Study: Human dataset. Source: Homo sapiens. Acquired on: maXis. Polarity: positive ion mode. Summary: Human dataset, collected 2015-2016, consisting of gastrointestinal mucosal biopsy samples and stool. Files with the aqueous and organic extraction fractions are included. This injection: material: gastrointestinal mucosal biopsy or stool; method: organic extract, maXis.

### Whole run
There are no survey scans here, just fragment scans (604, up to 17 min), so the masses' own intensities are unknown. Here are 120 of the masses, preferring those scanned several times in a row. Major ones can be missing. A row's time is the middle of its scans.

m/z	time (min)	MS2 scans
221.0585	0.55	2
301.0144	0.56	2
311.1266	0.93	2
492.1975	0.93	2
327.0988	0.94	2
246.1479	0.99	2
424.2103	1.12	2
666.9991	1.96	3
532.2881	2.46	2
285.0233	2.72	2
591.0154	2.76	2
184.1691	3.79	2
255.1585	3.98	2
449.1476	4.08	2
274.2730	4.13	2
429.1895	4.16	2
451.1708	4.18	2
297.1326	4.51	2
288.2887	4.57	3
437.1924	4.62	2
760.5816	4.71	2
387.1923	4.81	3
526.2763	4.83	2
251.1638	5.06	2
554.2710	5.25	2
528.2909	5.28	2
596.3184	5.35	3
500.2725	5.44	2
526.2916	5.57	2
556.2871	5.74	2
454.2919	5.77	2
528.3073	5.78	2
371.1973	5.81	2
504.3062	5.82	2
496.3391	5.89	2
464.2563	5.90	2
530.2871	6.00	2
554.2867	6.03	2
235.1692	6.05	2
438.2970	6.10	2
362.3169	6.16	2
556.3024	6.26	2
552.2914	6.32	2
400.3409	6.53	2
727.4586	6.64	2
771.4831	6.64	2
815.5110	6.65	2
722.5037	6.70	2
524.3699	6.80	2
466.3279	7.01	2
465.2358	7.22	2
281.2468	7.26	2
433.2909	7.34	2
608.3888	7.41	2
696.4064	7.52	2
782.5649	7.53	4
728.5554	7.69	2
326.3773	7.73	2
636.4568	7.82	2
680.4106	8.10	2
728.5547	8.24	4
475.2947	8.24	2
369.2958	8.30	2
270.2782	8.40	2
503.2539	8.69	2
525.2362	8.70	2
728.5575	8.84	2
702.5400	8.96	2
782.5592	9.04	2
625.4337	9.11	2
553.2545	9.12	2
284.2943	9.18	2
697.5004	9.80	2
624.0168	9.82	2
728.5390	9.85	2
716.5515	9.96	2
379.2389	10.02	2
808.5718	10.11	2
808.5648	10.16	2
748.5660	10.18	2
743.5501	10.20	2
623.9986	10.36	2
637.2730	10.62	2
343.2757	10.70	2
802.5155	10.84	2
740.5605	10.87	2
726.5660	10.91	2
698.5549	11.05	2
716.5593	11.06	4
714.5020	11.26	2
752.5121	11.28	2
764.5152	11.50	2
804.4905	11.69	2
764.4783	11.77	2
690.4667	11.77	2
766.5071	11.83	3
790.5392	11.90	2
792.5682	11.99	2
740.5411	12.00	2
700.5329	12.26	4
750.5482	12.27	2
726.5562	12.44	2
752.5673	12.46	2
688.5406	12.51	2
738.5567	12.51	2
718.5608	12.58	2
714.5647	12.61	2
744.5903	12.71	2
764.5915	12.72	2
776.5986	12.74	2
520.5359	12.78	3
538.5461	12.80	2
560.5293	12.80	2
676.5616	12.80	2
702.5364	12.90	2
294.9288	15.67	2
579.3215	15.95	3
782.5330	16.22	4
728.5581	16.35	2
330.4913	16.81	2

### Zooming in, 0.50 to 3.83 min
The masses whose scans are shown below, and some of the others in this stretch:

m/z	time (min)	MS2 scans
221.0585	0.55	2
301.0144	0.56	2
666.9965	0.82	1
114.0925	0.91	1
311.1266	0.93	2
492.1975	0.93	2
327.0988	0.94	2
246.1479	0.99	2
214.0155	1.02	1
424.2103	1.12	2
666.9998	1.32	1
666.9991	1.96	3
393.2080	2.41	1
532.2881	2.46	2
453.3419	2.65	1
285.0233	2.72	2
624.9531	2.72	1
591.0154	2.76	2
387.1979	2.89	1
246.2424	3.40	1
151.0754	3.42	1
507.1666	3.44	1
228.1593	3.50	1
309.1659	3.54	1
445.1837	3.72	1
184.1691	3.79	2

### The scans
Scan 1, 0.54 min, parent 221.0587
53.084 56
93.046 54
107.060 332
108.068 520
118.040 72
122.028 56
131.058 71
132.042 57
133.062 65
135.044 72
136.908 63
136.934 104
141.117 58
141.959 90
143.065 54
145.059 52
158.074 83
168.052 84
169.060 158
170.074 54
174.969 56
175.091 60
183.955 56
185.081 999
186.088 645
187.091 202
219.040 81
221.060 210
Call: Likely formula C10H9ClN4 ([M+H]+, ion C10H10ClN4+). Estimated probability 0.76.
Fragment ions:
  m/z 221.060 C10H10ClN4+ precursor
  m/z 185.081 C10H9N4+ (HCl lost)
  m/z 118.040 C6H4N3+
  m/z 107.060 C6H7N2+
Possible structures for C10H9ClN4 [M+H]+ (probability):
  4-N-(6-chloropyridazin-3-yl)benzene-1,4-diamine, Nc1ccc(Nc2ccc(Cl)nn2)cc1: 22%
  something else: 78%

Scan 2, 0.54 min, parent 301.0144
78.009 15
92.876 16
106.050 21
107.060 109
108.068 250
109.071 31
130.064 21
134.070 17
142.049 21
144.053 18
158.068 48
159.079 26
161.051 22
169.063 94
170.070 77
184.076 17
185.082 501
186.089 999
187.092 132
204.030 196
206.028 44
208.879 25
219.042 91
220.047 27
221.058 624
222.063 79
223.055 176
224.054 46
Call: Neutral losses: SO3 to 221.058. Tentative formulas, best first: C10H10ClN4O3S+ 0.13. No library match.

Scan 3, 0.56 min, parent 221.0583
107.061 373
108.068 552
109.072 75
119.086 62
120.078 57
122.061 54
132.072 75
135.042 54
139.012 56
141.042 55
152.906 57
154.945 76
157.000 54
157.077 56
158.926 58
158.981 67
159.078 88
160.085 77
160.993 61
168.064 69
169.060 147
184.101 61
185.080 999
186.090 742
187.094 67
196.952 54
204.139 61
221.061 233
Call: Likely formula C10H9ClN4 ([M+H]+, ion C10H10ClN4+). Estimated probability 0.76.
Fragment ions:
  m/z 185.080 C10H9N4+ (HCl lost)
  m/z 160.085 C9H10N3+ (CClN lost)
  m/z 107.061 C6H7N2+
Possible structures for C10H9ClN4 [M+H]+ (probability):
  4-N-(6-chloropyridazin-3-yl)benzene-1,4-diamine, Nc1ccc(Nc2ccc(Cl)nn2)cc1: 22%
  something else: 78%

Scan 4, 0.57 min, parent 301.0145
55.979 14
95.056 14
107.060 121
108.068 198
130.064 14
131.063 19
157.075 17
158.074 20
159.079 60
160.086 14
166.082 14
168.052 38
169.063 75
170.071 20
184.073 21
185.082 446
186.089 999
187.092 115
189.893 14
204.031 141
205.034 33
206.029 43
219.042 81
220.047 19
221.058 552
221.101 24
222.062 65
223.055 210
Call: Neutral losses: SO3 to 221.058. Tentative formulas, best first: C10H10ClN4O3S+ 0.13. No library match.

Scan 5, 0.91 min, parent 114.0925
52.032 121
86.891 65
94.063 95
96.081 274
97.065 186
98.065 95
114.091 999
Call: Neutral losses: NH3 to 97.065, H2O to 96.081. Fragments with one fitting formula: 96.081 C6H10N+. No confident formula. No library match.

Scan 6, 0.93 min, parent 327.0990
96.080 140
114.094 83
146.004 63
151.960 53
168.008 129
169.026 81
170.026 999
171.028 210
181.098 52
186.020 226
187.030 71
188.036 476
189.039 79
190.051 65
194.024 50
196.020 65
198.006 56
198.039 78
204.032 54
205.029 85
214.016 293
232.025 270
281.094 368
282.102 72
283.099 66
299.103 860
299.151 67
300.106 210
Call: Neutral losses: CO to 299.103, CH2O2 to 281.094. Tentative formulas, best first: C14H19N2O5S+ 0.37. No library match.

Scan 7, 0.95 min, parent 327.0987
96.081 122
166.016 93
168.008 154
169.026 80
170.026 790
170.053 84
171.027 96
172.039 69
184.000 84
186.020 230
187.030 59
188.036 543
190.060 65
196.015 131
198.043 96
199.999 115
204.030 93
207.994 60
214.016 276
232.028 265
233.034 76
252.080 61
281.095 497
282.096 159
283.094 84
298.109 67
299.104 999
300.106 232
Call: Neutral losses: CO to 299.104, CH2O2 to 281.095. Fragments with one fitting formula: 96.081 C6H10N+. No confident formula. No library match.

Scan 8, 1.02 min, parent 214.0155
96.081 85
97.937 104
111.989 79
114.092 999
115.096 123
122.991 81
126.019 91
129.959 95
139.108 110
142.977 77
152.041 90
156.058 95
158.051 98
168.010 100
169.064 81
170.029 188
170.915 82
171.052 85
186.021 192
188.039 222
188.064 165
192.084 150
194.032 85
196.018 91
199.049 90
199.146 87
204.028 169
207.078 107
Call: Neutral losses: CO to 186.021. Fragments with one fitting formula: 126.019 C5H4NO3+. No confident formula. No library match.

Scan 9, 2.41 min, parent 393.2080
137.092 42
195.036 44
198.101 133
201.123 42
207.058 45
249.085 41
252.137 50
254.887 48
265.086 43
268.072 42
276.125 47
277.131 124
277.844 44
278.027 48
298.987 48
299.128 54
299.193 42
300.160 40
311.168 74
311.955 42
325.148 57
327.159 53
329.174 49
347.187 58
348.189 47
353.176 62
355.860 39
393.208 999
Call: Best ion formula, uncertain: C16H34NaO9+. Another ion of the same compound would help confirm this.

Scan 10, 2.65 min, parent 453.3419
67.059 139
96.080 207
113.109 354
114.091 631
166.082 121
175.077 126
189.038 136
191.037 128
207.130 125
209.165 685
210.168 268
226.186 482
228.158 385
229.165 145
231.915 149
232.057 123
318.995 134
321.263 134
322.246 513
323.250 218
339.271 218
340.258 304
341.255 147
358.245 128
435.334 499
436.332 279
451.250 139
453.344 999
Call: The ion is C24H45N4O4+. A better scan would help confirm this.

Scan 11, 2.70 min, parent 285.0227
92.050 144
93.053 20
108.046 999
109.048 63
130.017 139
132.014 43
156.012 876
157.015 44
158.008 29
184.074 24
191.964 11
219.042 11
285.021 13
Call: Tentatively Sulfachloropyridazine, Nc1ccc(S(=O)(=O)Nc2ccc(Cl)nn2)cc1 (C10H9ClN4O2S, [M+H]+). Estimated probability 0.67.
Fragment ions:
  m/z 285.021 C10H10ClN4O2S+ precursor
  m/z 156.012 C6H6NO2S+
  m/z 130.017 C4H5ClN3+
  m/z 92.050 C6H6N+
Possible structures for C10H9ClN4O2S [M+H]+ (probability):
  Sulfachloropyridazine, Nc1ccc(S(=O)(=O)Nc2ccc(Cl)nn2)cc1: 67%
  Sulfaclozine, Nc1ccc(S(=O)(=O)Nc2cncc(Cl)n2)cc1: 6%
  something else: 27%

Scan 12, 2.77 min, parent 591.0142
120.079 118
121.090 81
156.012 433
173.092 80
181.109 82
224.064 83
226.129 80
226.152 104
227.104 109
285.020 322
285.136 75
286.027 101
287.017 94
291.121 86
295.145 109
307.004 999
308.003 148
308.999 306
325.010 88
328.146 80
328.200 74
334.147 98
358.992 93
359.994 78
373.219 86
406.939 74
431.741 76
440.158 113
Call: The ion is C20H18Cl2N8NaO4S2+. A better scan would help confirm this. Estimated probability 0.95.
Fragment ions:
  m/z 120.079 C8H10N+

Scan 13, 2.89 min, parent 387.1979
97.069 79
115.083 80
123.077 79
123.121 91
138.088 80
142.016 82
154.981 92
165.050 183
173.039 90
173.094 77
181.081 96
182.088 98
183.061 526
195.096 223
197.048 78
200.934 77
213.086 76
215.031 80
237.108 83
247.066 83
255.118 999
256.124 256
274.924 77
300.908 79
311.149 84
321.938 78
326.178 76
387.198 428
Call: Likely formula C17H32O8 ([M+Na]+, ion C17H32NaO8+). A better scan would help confirm this. Estimated probability 0.83.
Fragment ions:
  m/z 387.198 C17H32NaO8+ precursor
  m/z 255.118 C11H20NaO5+
  m/z 237.108 C11H18NaO4+
  m/z 183.061 C7H12NaO4+
  m/z 123.077 C6H12NaO+

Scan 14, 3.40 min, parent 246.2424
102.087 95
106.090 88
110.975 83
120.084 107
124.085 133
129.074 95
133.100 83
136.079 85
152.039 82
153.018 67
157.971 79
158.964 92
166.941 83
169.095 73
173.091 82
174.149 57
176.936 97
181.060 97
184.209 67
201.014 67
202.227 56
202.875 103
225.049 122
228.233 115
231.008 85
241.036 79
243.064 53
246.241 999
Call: Best ion formula, uncertain: C14H32NO2+.

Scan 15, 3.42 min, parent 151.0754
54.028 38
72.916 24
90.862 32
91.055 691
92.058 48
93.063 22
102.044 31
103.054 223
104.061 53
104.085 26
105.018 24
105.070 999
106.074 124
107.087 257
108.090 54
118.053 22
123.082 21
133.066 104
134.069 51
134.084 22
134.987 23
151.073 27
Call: Best ion formula, uncertain: C9H11O2+. A better scan would help confirm this. Estimated probability 0.80.
Fragment ions:
  m/z 105.070 C8H9+ (CH2O2 lost)
  m/z 103.054 C8H7+ (CH4O2 lost)
  m/z 91.055 C7H7+ (C2H4O2 lost)

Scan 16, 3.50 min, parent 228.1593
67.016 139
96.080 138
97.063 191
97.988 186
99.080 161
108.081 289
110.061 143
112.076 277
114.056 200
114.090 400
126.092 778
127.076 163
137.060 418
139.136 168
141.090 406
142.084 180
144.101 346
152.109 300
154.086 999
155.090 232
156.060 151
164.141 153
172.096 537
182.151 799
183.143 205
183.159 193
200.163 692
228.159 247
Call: Likely formula C12H21NO3 ([M+H]+, ion C12H22NO3+). Estimated probability 0.83.
Fragment ions:
  m/z 228.159 C12H22NO3+ precursor
  m/z 200.163 C11H22NO2+ (CO lost)
  m/z 172.096 C8H14NO3+ (C4H8 lost)
  m/z 154.086 C8H12NO2+ (C4H10O lost)
  m/z 144.101 C7H14NO2+ (C5H8O lost)
  m/z 141.090 C8H13O2+ (C4H9NO lost)
  m/z 127.076 C7H11O2+
  m/z 126.092 C7H12NO+
  m/z 114.090 C6H12NO+
  m/z 112.076 C6H10NO+
  m/z 110.061 C6H8NO+
  m/z 108.081 C7H10N+
  m/z 99.080 C6H11O+
  m/z 97.063 C6H9O+
  m/z 96.080 C6H10N+

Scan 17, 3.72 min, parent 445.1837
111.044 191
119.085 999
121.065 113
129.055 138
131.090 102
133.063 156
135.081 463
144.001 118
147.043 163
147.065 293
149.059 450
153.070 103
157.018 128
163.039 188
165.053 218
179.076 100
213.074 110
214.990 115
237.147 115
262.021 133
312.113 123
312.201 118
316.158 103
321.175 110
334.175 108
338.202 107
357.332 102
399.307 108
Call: Best ion formula, uncertain: C24H29O8+. Estimated probability 0.55.
Fragment ions:
  m/z 237.147 C14H21O3+
  m/z 213.074 C10H13O5+
  m/z 165.053 C9H9O3+
  m/z 163.039 C9H7O3+
  m/z 153.070 C12H9+
  m/z 149.059 C9H9O2+
  m/z 147.065 C6H11O4+
  m/z 147.043 C9H7O2+
  m/z 135.081 C9H11O+
  m/z 129.055 C6H9O3+
  m/z 121.065 C8H9O+
  m/z 119.085 C9H11+
  m/z 111.044 C6H7O2+
Possible structures for C24H28O8 [M+H]+ (probability):
  Cc1ccc(C2OC3COC(c4ccc(C(=O)O)c(C)c4)OC3C(C(O)CO)O2)cc1C (in silico): 7%
  Cc1ccc(C2OC3COC(c4ccc(C)c(C(=O)O)c4)OC3C(C(O)CO)O2)cc1C (in silico): 4%
  something else: 89%

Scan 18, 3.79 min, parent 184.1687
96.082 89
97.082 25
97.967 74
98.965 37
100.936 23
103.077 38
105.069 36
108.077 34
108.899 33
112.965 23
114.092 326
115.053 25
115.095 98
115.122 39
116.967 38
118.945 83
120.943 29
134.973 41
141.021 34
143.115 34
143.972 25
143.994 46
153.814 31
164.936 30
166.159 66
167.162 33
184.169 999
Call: Likely formula C11H21NO ([M+H]+, ion C11H22NO+).

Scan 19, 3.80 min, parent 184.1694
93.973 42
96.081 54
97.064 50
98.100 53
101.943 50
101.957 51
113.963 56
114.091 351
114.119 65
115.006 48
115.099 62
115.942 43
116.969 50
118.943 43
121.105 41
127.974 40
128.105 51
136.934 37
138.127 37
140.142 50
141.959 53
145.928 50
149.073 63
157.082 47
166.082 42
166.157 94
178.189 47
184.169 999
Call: Likely formula C11H21NO ([M+H]+, ion C11H22NO+).

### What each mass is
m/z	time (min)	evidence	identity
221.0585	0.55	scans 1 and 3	probably C10H9ClN4 [M+H]+
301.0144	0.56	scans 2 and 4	not assigned
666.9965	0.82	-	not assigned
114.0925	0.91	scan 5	not assigned
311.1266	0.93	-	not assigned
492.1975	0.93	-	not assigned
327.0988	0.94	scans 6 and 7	not assigned
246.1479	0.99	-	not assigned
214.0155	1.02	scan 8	not assigned
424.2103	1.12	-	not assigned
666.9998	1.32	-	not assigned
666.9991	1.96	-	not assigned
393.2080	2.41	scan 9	tentatively C16H34NaO9+
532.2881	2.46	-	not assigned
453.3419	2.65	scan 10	probably C24H45N4O4+
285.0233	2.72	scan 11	tentatively Sulfachloropyridazine, C10H9ClN4O2S [M+H]+, often an added standard
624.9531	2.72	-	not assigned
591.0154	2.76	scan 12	probably C20H18Cl2N8NaO4S2+
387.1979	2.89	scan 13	probably C17H32O8 [M+Na]+
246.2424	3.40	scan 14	tentatively C14H32NO2+
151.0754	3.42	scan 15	tentatively C9H11O2+
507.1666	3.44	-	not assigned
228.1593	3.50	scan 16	probably C12H21NO3 [M+H]+
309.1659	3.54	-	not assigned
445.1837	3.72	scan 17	tentatively C24H29O8+
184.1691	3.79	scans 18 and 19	probably C11H21NO [M+H]+